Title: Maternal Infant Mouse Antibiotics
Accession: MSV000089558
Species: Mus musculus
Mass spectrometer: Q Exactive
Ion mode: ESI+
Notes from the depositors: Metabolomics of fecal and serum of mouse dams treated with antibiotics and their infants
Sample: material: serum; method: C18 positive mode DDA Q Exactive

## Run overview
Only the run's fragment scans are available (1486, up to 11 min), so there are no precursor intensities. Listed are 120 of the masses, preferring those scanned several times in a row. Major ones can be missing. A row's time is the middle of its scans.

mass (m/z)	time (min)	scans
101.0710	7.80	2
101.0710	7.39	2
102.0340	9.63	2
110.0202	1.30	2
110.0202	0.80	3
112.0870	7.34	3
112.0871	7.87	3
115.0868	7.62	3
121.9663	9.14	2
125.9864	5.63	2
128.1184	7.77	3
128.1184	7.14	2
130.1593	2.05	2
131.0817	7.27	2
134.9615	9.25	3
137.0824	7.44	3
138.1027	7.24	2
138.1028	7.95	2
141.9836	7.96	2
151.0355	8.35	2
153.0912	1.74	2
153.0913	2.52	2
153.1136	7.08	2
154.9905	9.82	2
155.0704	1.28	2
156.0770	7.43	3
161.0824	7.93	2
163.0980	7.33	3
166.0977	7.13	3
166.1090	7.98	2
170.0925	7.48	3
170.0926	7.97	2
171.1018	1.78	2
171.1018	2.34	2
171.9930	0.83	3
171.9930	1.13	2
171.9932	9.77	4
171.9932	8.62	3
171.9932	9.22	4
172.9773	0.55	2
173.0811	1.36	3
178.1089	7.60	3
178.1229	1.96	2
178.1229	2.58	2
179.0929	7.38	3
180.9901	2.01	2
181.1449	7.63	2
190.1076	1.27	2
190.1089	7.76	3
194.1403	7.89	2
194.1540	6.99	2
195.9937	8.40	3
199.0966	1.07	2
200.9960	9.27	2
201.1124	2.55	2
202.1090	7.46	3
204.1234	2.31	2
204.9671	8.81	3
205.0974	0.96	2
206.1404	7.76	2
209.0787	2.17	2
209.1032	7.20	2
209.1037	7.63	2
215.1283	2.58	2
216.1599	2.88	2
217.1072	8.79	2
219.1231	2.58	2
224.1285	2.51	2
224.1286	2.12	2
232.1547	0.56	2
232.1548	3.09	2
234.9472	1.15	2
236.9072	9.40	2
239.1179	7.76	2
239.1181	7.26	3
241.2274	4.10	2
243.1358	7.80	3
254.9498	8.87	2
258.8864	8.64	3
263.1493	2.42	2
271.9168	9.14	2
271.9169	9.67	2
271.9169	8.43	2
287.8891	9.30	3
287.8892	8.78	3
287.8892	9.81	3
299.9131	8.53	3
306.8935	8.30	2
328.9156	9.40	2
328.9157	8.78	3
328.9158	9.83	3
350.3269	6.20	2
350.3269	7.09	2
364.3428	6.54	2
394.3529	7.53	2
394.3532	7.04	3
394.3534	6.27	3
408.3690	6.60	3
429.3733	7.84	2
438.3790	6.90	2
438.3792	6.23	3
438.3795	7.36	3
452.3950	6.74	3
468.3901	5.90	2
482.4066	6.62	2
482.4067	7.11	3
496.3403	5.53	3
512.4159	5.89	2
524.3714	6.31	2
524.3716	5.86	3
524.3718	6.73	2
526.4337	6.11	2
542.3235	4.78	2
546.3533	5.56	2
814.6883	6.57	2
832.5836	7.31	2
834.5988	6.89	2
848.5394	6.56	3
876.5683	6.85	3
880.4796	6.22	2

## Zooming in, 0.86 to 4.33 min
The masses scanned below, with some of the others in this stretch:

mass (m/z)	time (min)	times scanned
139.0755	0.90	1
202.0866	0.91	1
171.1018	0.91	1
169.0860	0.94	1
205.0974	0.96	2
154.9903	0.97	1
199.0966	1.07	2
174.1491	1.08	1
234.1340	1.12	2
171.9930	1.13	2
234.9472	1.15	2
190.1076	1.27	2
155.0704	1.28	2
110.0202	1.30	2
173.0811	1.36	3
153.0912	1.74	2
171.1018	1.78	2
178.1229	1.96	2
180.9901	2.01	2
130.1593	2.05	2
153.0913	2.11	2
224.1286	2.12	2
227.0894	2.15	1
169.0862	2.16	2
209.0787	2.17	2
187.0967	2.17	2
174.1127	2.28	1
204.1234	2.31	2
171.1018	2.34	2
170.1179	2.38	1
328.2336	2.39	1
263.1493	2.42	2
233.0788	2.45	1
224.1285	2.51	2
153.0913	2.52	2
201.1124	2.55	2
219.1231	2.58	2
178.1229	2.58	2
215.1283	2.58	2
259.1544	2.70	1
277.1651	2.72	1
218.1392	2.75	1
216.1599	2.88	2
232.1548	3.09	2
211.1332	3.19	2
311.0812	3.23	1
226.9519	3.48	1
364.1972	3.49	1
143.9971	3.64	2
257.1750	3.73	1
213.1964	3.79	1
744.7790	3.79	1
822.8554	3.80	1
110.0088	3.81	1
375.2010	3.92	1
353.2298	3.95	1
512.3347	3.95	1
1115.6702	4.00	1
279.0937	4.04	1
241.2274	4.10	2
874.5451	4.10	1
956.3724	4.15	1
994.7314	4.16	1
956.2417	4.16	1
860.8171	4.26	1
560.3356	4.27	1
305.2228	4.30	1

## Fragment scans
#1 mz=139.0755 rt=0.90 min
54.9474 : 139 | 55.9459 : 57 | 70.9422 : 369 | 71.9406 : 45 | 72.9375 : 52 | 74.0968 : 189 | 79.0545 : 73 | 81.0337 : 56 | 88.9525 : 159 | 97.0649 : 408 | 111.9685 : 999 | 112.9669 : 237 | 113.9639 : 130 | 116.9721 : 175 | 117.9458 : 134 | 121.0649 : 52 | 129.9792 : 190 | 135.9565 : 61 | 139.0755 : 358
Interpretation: Ion formula probably C8H11O2+. Some main peaks are unassigned, so the spectrum may be mixed.

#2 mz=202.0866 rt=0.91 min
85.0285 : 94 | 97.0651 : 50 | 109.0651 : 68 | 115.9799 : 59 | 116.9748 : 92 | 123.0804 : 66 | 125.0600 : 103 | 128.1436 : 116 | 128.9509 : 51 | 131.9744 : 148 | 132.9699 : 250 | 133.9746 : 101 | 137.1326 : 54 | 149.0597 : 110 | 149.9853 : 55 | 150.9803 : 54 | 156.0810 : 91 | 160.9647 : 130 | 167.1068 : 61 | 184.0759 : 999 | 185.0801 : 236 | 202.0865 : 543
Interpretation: Mass differences fit H2O to 184.0759. Formula candidates: C12H12NO2+ 0.88. Top candidate: [M+H]+ of C12H11NO2. Under C12H12NO2+: peaks explained: 184.0759 C12H10NO+, 156.0810 C11H10N+, 149.0597 C9H9O2+, 125.0600 C7H9O2+, 109.0651 C7H9O+, 97.0651 C6H9O+, 85.0285 C4H5O2+. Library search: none.

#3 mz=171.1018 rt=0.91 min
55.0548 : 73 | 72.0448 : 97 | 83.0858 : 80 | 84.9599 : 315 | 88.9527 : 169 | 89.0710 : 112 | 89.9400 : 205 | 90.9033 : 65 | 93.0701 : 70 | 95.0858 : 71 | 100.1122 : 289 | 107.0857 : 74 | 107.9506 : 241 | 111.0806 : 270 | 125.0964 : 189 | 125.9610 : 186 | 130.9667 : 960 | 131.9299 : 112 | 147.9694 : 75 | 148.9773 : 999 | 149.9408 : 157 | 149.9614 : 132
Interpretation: Ion formula C9H15O3+; adduct and structure open. A better scan would help confirm this. Some main peaks are unassigned, so the spectrum may be mixed.

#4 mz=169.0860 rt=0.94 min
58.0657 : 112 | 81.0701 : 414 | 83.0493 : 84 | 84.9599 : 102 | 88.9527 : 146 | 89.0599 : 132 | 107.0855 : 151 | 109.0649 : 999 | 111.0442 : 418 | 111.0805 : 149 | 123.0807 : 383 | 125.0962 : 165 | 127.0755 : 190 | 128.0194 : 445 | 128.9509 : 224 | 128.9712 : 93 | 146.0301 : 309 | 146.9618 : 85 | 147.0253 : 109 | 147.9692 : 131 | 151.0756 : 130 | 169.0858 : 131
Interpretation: Likely formula C9H12O3 ([M+H]+, ion C9H13O3+). Estimated probability 0.86.
Candidates for C9H12O3 [M+H]+, with the chance of each: 3,5-dimethyl-5-(2-oxopropyl)furan-2-one, CC(=O)CC1(C)C=C(C)C(=O)O1 (0.19); 3-methyl-2-(3-oxobutyl)-2H-furan-5-one, CC(=O)CCC1OC(=O)C=C1C (0.08); CC(=O)CCC1=C(C)COC1=O (in silico) (0.07); CC(=O)CC1OC(=O)C(C)=C1C (in silico) (0.03); other (0.63)
Assigned peaks: m/z 169.0858 precursor; m/z 151.0756 C9H11O2+ (loss of H2O); m/z 127.0755 C7H11O2+ (loss of C2H2O); m/z 125.0962 C8H13O+ (loss of CO2); m/z 123.0807 C8H11O+ (loss of CH2O2); m/z 111.0805 C7H11O+ (loss of C2H2O2); m/z 111.0442 C6H7O2+ (loss of C3H6O); m/z 109.0649 C7H9O+ (loss of C2H4O2); m/z 107.0855 C8H11+ (loss of CH2O3); m/z 89.0599 C4H9O2+ (loss of C5H4O); m/z 83.0493 C5H7O+ (loss of C4H6O2); m/z 81.0701 C6H9+ (loss of C3H4O3)

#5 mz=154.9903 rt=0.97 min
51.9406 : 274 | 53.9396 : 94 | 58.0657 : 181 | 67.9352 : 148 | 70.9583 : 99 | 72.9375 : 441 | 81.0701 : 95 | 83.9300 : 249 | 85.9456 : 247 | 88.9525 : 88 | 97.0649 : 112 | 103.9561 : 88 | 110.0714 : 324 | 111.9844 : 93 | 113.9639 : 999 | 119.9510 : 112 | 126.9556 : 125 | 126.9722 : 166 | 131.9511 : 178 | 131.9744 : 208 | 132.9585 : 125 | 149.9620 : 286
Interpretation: Reads as inorganic or metal-containing ion. Estimated probability 0.80.

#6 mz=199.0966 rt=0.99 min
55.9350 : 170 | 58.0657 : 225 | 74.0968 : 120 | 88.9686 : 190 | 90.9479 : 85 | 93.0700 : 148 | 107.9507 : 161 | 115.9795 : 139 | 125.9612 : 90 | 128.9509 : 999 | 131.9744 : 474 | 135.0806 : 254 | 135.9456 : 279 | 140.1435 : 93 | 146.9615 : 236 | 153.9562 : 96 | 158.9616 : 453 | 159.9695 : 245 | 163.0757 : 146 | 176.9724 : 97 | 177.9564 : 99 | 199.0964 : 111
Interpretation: Likely formula C10H14O4 ([M+H]+, ion C10H15O4+). Some main peaks are unassigned, so the spectrum may be mixed.

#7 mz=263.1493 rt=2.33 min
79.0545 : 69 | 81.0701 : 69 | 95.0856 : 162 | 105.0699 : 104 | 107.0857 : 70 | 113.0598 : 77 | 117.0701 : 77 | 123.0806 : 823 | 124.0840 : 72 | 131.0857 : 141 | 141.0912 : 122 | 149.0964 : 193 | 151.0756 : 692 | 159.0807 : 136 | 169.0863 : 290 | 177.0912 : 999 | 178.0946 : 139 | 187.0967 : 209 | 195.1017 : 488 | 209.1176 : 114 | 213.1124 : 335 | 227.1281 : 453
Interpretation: Likely formula C12H22O6 ([M+H]+, ion C12H23O6+). Estimated probability 0.89.
Assigned peaks: m/z 227.1281 C12H19O4+ (loss of 2 H2O); m/z 213.1124 C11H17O4+; m/z 209.1176 C12H17O3+ (loss of 3 H2O); m/z 195.1017 C11H15O3+; m/z 187.0967 C9H15O4+ (loss of C3H8O2); m/z 177.0912 C11H13O2+; m/z 169.0863 C9H13O3+; m/z 159.0807 C11H11O+; m/z 151.0756 C9H11O2+; m/z 149.0964 C10H13O+; m/z 141.0912 C8H13O2+; m/z 131.0857 C10H11+; m/z 123.0806 C8H11O+; m/z 117.0701 C9H9+; m/z 113.0598 C6H9O2+; m/z 107.0857 C8H11+; m/z 105.0699 C8H9+; m/z 95.0856 C7H11+; m/z 81.0701 C6H9+; m/z 79.0545 C6H7+

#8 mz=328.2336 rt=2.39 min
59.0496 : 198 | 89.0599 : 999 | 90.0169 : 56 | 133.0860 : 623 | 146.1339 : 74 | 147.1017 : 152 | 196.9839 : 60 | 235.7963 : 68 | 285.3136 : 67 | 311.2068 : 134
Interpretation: [M+NH4]+ of C14H30O7; best candidate, uncertain: COCCOCCOCCOCCOCCOCCOC. Estimated probability 0.58. Class: Organooxygen compounds.
Candidates for C14H30O7 [M+NH4]+, with the chance of each: COCCOCCOCCOCCOCCOCCOC (0.58); other (0.42)
Assigned peaks: m/z 311.2068 C14H31O7+ (loss of NH3); m/z 147.1017 C7H15O3+; m/z 133.0860 C6H13O3+; m/z 89.0599 C4H9O2+; m/z 59.0496 C3H7O+

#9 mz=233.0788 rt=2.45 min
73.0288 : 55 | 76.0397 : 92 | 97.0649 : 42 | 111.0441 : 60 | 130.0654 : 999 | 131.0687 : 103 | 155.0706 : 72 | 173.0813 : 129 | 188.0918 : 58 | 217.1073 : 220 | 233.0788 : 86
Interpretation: Ion formula C11H14NaO4+; adduct and structure open. Another ion of the same compound would help confirm this. Some main peaks are unassigned, so the spectrum may be mixed.

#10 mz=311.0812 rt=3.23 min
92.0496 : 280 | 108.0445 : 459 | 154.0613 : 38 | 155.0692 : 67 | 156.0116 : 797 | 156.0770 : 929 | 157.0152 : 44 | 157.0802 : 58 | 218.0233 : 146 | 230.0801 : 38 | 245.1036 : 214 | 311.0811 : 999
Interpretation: Neutral formula C12H14N4O4S ([M+H]+); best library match Sulfadimethoxine, SMILES COc1cc(NS(=O)(=O)c2ccc(N)cc2)nc(OC)n1. The spectrum does not separate it from Sulfadoxine (COc1ncnc(NS(=O)(=O)c2ccc(N)cc2)c1OC).
Assigned peaks: m/z 311.0811 precursor; m/z 245.1036 C12H13N4O2+ (loss of H2O2S); m/z 218.0233 C6H8N3O4S+ (loss of C6H7N); m/z 156.0770 C6H10N3O2+; m/z 156.0116 C6H6NO2S+; m/z 154.0613 C6H8N3O2+; m/z 108.0445 C6H6NO+; m/z 92.0496 C6H6N+

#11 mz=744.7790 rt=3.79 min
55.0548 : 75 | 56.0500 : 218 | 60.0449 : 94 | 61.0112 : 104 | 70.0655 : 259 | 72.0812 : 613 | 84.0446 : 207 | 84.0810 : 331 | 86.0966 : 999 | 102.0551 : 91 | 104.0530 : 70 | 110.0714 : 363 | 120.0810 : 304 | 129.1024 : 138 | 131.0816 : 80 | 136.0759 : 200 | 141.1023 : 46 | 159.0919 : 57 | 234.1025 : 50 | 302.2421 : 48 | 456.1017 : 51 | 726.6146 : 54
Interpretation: Small ions: 159.0919 C10H11N2+, 136.0759 C8H10NO+, 131.0816 C5H11N2O2+, 129.1024 C6H13N2O+, 120.0810 C8H10N+, 110.0714 C5H8N3+, 102.0551 C4H8NO2+, 86.0966 C5H12N+, 84.0810 C5H10N+, 84.0446 C4H6NO+, 72.0812 C4H10N+, 70.0655 C4H8N+, 60.0449 C2H6NO+, 56.0500 C3H6N+, 55.0548 C4H7+. Commonly read as 136.0759 (tyrosine immonium), 120.0810 (phenylalanine immonium), 110.0714 (histidine immonium), though other structures fit. No confident formula. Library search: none.

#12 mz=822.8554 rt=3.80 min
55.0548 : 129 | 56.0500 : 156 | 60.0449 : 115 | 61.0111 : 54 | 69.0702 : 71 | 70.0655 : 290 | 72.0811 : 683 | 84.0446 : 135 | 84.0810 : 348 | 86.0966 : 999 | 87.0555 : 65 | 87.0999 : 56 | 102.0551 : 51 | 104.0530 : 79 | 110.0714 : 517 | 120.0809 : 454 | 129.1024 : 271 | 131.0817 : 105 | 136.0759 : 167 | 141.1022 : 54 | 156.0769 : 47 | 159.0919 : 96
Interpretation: Small ions: 159.0919 C10H11N2+, 141.1022 C7H13N2O+, 136.0759 C8H10NO+, 131.0817 C5H11N2O2+, 129.1024 C6H13N2O+, 120.0809 C8H10N+, 110.0714 C5H8N3+, 102.0551 C4H8NO2+, 87.0555 C3H7N2O+, 86.0966 C5H12N+, 84.0810 C5H10N+, 84.0446 C4H6NO+, 72.0811 C4H10N+, 70.0655 C4H8N+, 69.0702 C5H9+, 60.0449 C2H6NO+, 56.0500 C3H6N+, 55.0548 C4H7+. Commonly read as 136.0759 (tyrosine immonium), 120.0809 (phenylalanine immonium), 110.0714 (histidine immonium), though other structures fit. No confident formula. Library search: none.

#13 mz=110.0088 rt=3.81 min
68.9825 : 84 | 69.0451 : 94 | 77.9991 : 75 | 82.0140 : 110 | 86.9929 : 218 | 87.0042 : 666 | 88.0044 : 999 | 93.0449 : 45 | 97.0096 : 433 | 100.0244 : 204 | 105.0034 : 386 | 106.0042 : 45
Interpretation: Probably not a sample metabolite as such: magnesium adduct ion, MgC3H4NO2+. A better scan would help confirm this. Estimated probability 0.94.

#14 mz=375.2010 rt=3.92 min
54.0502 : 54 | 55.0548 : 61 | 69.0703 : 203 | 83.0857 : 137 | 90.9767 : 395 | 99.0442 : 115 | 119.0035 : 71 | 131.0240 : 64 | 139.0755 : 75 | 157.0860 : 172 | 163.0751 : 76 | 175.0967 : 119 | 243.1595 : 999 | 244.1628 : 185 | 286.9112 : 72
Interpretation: Likely formula C18H30O8 ([M+H]+, ion C18H31O8+). A better scan would help confirm this. Estimated probability 0.79.
Assigned peaks: m/z 243.1595 C13H23O4+; m/z 175.0967 C8H15O4+; m/z 163.0751 C10H11O2+; m/z 157.0860 C8H13O3+; m/z 139.0755 C8H11O2+; m/z 99.0442 C5H7O2+; m/z 83.0857 C6H11+; m/z 69.0703 C5H9+; m/z 55.0548 C4H7+

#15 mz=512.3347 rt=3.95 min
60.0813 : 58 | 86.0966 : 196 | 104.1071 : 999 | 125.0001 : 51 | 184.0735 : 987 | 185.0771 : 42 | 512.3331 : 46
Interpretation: Tentatively the lipid LPC 16:0;O (C24H50NO8P, [M+H]+). Estimated probability 0.99.
Assigned peaks: m/z 512.3331 precursor; m/z 184.0735 C5H15NO4P+; m/z 125.0001 C2H6O4P+; m/z 104.1071 C5H14NO+; m/z 86.0966 C5H12N+; m/z 60.0813 C3H10N+

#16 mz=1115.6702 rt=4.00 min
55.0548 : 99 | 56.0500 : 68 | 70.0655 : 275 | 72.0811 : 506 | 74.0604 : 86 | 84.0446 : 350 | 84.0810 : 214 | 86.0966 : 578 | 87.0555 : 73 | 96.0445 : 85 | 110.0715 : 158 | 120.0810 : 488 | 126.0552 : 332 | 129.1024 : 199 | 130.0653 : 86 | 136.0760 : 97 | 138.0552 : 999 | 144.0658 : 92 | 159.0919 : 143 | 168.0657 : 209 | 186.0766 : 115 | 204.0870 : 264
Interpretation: Small ions: 168.0657 C8H10NO3+, 159.0919 C10H11N2+, 144.0658 C6H10NO3+, 138.0552 C7H8NO2+, 136.0760 C8H10NO+, 130.0653 C9H8N+, 129.1024 C6H13N2O+, 126.0552 C6H8NO2+, 120.0810 C8H10N+, 110.0715 C5H8N3+, 96.0445 C5H6NO+, 87.0555 C3H7N2O+, 86.0966 C5H12N+, 84.0810 C5H10N+, 84.0446 C4H6NO+, 74.0604 C3H8NO+, 72.0811 C4H10N+, 70.0655 C4H8N+, 56.0500 C3H6N+, 55.0548 C4H7+. Commonly read as 120.0810 (phenylalanine immonium), 110.0715 (histidine immonium), 86.0966 (leucine or isoleucine immonium), though other structures fit. No confident formula. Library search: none.

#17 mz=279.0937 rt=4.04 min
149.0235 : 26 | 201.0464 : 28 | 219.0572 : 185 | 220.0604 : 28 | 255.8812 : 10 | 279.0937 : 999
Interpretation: Ion formula probably C18H16OP+.

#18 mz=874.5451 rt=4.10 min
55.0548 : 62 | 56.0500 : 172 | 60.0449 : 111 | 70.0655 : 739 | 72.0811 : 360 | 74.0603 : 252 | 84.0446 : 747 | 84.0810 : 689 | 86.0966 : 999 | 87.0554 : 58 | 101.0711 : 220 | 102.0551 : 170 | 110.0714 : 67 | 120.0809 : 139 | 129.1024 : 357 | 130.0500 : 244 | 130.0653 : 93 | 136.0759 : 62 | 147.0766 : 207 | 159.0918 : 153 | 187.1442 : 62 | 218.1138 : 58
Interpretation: Small ions: 159.0918 C10H11N2+, 147.0766 C5H11N2O3+, 136.0759 C8H10NO+, 130.0653 C9H8N+, 130.0500 C5H8NO3+, 129.1024 C6H13N2O+, 120.0809 C8H10N+, 110.0714 C5H8N3+, 102.0551 C4H8NO2+, 101.0711 C4H9N2O+, 87.0554 C3H7N2O+, 86.0966 C5H12N+, 84.0810 C5H10N+, 84.0446 C4H6NO+, 74.0603 C3H8NO+, 72.0811 C4H10N+, 70.0655 C4H8N+, 60.0449 C2H6NO+, 56.0500 C3H6N+, 55.0548 C4H7+. Commonly read as 159.0918 (tryptophan immonium), 86.0966 (leucine or isoleucine immonium), 84.0810 (lysine or pipecolate immonium), though other structures fit. No confident formula. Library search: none.

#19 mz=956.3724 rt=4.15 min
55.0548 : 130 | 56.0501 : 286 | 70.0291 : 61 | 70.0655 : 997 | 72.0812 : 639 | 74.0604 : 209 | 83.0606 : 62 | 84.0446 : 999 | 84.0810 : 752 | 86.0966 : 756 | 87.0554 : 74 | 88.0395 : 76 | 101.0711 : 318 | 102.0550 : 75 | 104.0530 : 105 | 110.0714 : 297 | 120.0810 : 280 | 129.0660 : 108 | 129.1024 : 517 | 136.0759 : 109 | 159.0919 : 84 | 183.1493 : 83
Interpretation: Small ions: 159.0919 C10H11N2+, 136.0759 C8H10NO+, 129.1024 C6H13N2O+, 129.0660 C5H9N2O2+, 120.0810 C8H10N+, 110.0714 C5H8N3+, 102.0550 C4H8NO2+, 101.0711 C4H9N2O+, 88.0395 C3H6NO2+, 87.0554 C3H7N2O+, 86.0966 C5H12N+, 84.0810 C5H10N+, 84.0446 C4H6NO+, 83.0606 C4H7N2+, 74.0604 C3H8NO+, 72.0812 C4H10N+, 70.0655 C4H8N+, 70.0291 C3H4NO+, 56.0501 C3H6N+, 55.0548 C4H7+. Commonly read as 120.0810 (phenylalanine immonium), 110.0714 (histidine immonium), 86.0966 (leucine or isoleucine immonium), though other structures fit. No confident formula. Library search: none.

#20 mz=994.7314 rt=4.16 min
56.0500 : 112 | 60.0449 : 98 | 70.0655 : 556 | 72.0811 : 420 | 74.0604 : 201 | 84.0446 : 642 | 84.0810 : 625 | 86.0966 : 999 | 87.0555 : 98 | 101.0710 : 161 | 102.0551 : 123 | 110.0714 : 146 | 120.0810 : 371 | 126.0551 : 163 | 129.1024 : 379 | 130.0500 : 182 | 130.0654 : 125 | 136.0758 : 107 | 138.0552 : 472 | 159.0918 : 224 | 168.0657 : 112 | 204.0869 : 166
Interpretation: Small ions: 168.0657 C8H10NO3+, 159.0918 C10H11N2+, 138.0552 C7H8NO2+, 136.0758 C8H10NO+, 130.0654 C9H8N+, 130.0500 C5H8NO3+, 129.1024 C6H13N2O+, 126.0551 C6H8NO2+, 120.0810 C8H10N+, 110.0714 C5H8N3+, 102.0551 C4H8NO2+, 101.0710 C4H9N2O+, 87.0555 C3H7N2O+, 86.0966 C5H12N+, 84.0810 C5H10N+, 84.0446 C4H6NO+, 74.0604 C3H8NO+, 72.0811 C4H10N+, 70.0655 C4H8N+, 60.0449 C2H6NO+, 56.0500 C3H6N+. Commonly read as 159.0918 (tryptophan immonium), 120.0810 (phenylalanine immonium), 86.0966 (leucine or isoleucine immonium), though other structures fit. No confident formula. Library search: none.

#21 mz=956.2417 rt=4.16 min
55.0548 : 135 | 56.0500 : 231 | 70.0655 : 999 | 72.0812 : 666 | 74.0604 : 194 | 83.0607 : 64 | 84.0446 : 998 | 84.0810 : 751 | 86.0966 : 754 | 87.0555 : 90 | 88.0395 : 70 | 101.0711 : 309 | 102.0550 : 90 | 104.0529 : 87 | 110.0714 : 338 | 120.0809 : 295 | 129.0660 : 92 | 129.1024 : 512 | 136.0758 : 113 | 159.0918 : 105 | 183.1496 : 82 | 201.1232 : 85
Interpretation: Small ions: 159.0918 C10H11N2+, 136.0758 C8H10NO+, 129.1024 C6H13N2O+, 129.0660 C5H9N2O2+, 120.0809 C8H10N+, 110.0714 C5H8N3+, 102.0550 C4H8NO2+, 101.0711 C4H9N2O+, 88.0395 C3H6NO2+, 87.0555 C3H7N2O+, 86.0966 C5H12N+, 84.0810 C5H10N+, 84.0446 C4H6NO+, 83.0607 C4H7N2+, 74.0604 C3H8NO+, 72.0812 C4H10N+, 70.0655 C4H8N+, 56.0500 C3H6N+, 55.0548 C4H7+. Commonly read as 120.0809 (phenylalanine immonium), 110.0714 (histidine immonium), 86.0966 (leucine or isoleucine immonium), though other structures fit. No confident formula. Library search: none.

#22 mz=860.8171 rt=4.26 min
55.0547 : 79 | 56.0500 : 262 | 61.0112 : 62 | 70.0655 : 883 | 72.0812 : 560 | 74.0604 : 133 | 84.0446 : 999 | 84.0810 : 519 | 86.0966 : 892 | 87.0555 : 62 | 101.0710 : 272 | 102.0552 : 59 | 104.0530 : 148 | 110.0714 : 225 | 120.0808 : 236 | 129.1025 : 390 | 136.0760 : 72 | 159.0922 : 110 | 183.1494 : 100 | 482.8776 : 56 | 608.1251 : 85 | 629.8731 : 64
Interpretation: Small ions: 159.0922 C10H11N2+, 136.0760 C8H10NO+, 129.1025 C6H13N2O+, 120.0808 C8H10N+, 110.0714 C5H8N3+, 102.0552 C4H8NO2+, 101.0710 C4H9N2O+, 87.0555 C3H7N2O+, 86.0966 C5H12N+, 84.0810 C5H10N+, 84.0446 C4H6NO+, 74.0604 C3H8NO+, 72.0812 C4H10N+, 70.0655 C4H8N+, 56.0500 C3H6N+, 55.0547 C4H7+. Commonly read as 120.0808 (phenylalanine immonium), 110.0714 (histidine immonium), 86.0966 (leucine or isoleucine immonium), though other structures fit. No confident formula. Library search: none.

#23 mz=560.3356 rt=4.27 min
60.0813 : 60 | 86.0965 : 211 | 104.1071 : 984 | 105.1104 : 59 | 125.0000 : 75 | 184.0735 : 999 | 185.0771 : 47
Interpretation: Likely formula C28H50NO8P ([M+H]+, ion C28H51NO8P+). Estimated probability 0.97.
Assigned peaks: m/z 184.0735 C5H15NO4P+; m/z 125.0000 C2H6O4P+; m/z 104.1071 C5H14NO+; m/z 86.0965 C5H12N+; m/z 60.0813 C3H10N+

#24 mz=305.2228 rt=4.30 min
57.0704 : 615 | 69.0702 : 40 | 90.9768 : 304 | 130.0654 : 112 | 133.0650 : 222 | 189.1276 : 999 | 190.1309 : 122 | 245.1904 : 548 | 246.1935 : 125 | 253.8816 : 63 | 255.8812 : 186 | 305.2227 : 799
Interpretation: Likely formula C18H28N2O2 ([M+H]+, ion C18H29N2O2+). Estimated probability 0.71.
Assigned peaks: m/z 305.2227 precursor; m/z 245.1904 C17H25O+ (loss of CH4N2O); m/z 189.1276 C13H17O+; m/z 133.0650 C9H9O+; m/z 130.0654 C9H8N+; m/z 69.0702 C5H9+; m/z 57.0704 C4H9+

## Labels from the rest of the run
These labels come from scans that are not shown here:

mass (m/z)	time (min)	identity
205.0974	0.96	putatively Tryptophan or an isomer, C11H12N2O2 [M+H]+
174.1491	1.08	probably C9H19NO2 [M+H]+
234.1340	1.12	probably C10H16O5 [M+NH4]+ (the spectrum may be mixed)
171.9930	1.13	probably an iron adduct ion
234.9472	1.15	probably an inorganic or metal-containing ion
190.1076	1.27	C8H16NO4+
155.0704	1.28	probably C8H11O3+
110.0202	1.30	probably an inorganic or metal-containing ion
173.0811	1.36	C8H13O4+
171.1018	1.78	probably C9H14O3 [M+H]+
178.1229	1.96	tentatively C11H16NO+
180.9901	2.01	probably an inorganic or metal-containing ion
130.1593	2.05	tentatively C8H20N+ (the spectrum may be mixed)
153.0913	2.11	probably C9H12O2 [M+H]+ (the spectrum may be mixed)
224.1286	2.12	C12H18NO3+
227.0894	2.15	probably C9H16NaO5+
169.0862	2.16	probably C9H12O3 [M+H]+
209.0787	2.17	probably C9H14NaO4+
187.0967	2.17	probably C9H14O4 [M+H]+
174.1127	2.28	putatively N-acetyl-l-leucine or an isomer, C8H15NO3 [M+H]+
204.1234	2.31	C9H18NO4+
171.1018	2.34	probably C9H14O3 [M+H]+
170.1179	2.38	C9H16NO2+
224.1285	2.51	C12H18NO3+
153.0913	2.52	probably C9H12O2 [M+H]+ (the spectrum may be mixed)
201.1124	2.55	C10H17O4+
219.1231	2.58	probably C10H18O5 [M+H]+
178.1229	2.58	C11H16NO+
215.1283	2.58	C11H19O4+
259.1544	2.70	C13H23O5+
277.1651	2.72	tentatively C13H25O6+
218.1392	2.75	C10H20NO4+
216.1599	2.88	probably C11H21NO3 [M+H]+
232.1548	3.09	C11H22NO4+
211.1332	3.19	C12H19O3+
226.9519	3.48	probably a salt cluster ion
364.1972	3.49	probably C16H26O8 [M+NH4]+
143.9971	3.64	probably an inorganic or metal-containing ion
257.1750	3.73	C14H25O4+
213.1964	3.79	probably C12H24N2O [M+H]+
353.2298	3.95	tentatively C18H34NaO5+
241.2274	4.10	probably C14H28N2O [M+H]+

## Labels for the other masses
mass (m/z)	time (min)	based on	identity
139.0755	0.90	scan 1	tentatively C8H11O2+ (the spectrum may be mixed)
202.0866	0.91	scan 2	no label
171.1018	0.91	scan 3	probably C9H15O3+ (the spectrum may be mixed)
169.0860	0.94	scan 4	probably C9H12O3 [M+H]+
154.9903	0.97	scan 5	probably an inorganic or metal-containing ion
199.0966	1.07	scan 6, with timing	probably [M+H-H2O]+ of the molecule that gives 234.1340 (C10H16O5)
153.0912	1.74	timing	probably [M+H-H2O]+ of the molecule that gives 171.1018 (C9H14O3)
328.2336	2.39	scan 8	tentatively COCCOCCOCCOCCOCCOCCOC, C14H30O7 [M+NH4]+, usually a lab contaminant
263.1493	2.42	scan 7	probably C12H22O6 [M+H]+
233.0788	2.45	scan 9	probably C11H14NaO4+ (the spectrum may be mixed)
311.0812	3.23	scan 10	putatively Sulfadimethoxine or an isomer, C12H14N4O4S [M+H]+, often an added standard
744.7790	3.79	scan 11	no label
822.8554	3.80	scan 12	no label
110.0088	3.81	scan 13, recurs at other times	probably a magnesium adduct ion (perhaps background, or a peak's tail)
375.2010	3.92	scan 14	probably C18H30O8 [M+H]+
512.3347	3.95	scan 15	tentatively LPC 16:0;O, C24H50NO8P [M+H]+
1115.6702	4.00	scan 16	no label
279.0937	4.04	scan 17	tentatively C18H16OP+
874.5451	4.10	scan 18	no label
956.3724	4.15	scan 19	no label
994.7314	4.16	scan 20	no label
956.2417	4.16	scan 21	no label
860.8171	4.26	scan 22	no label
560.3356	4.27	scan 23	probably C28H50NO8P [M+H]+
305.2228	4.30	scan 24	probably C18H28N2O2 [M+H]+

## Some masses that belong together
- At 1.12 min, 2 masses probably come from one molecule, C10H16O5: 234.1340 [M+NH4]+ and 199.0966 [M+H-H2O]+.
- At 1.78 min, 2 masses probably come from one molecule, C9H14O3: 171.1018 [M+H]+ and 153.0912 [M+H-H2O]+.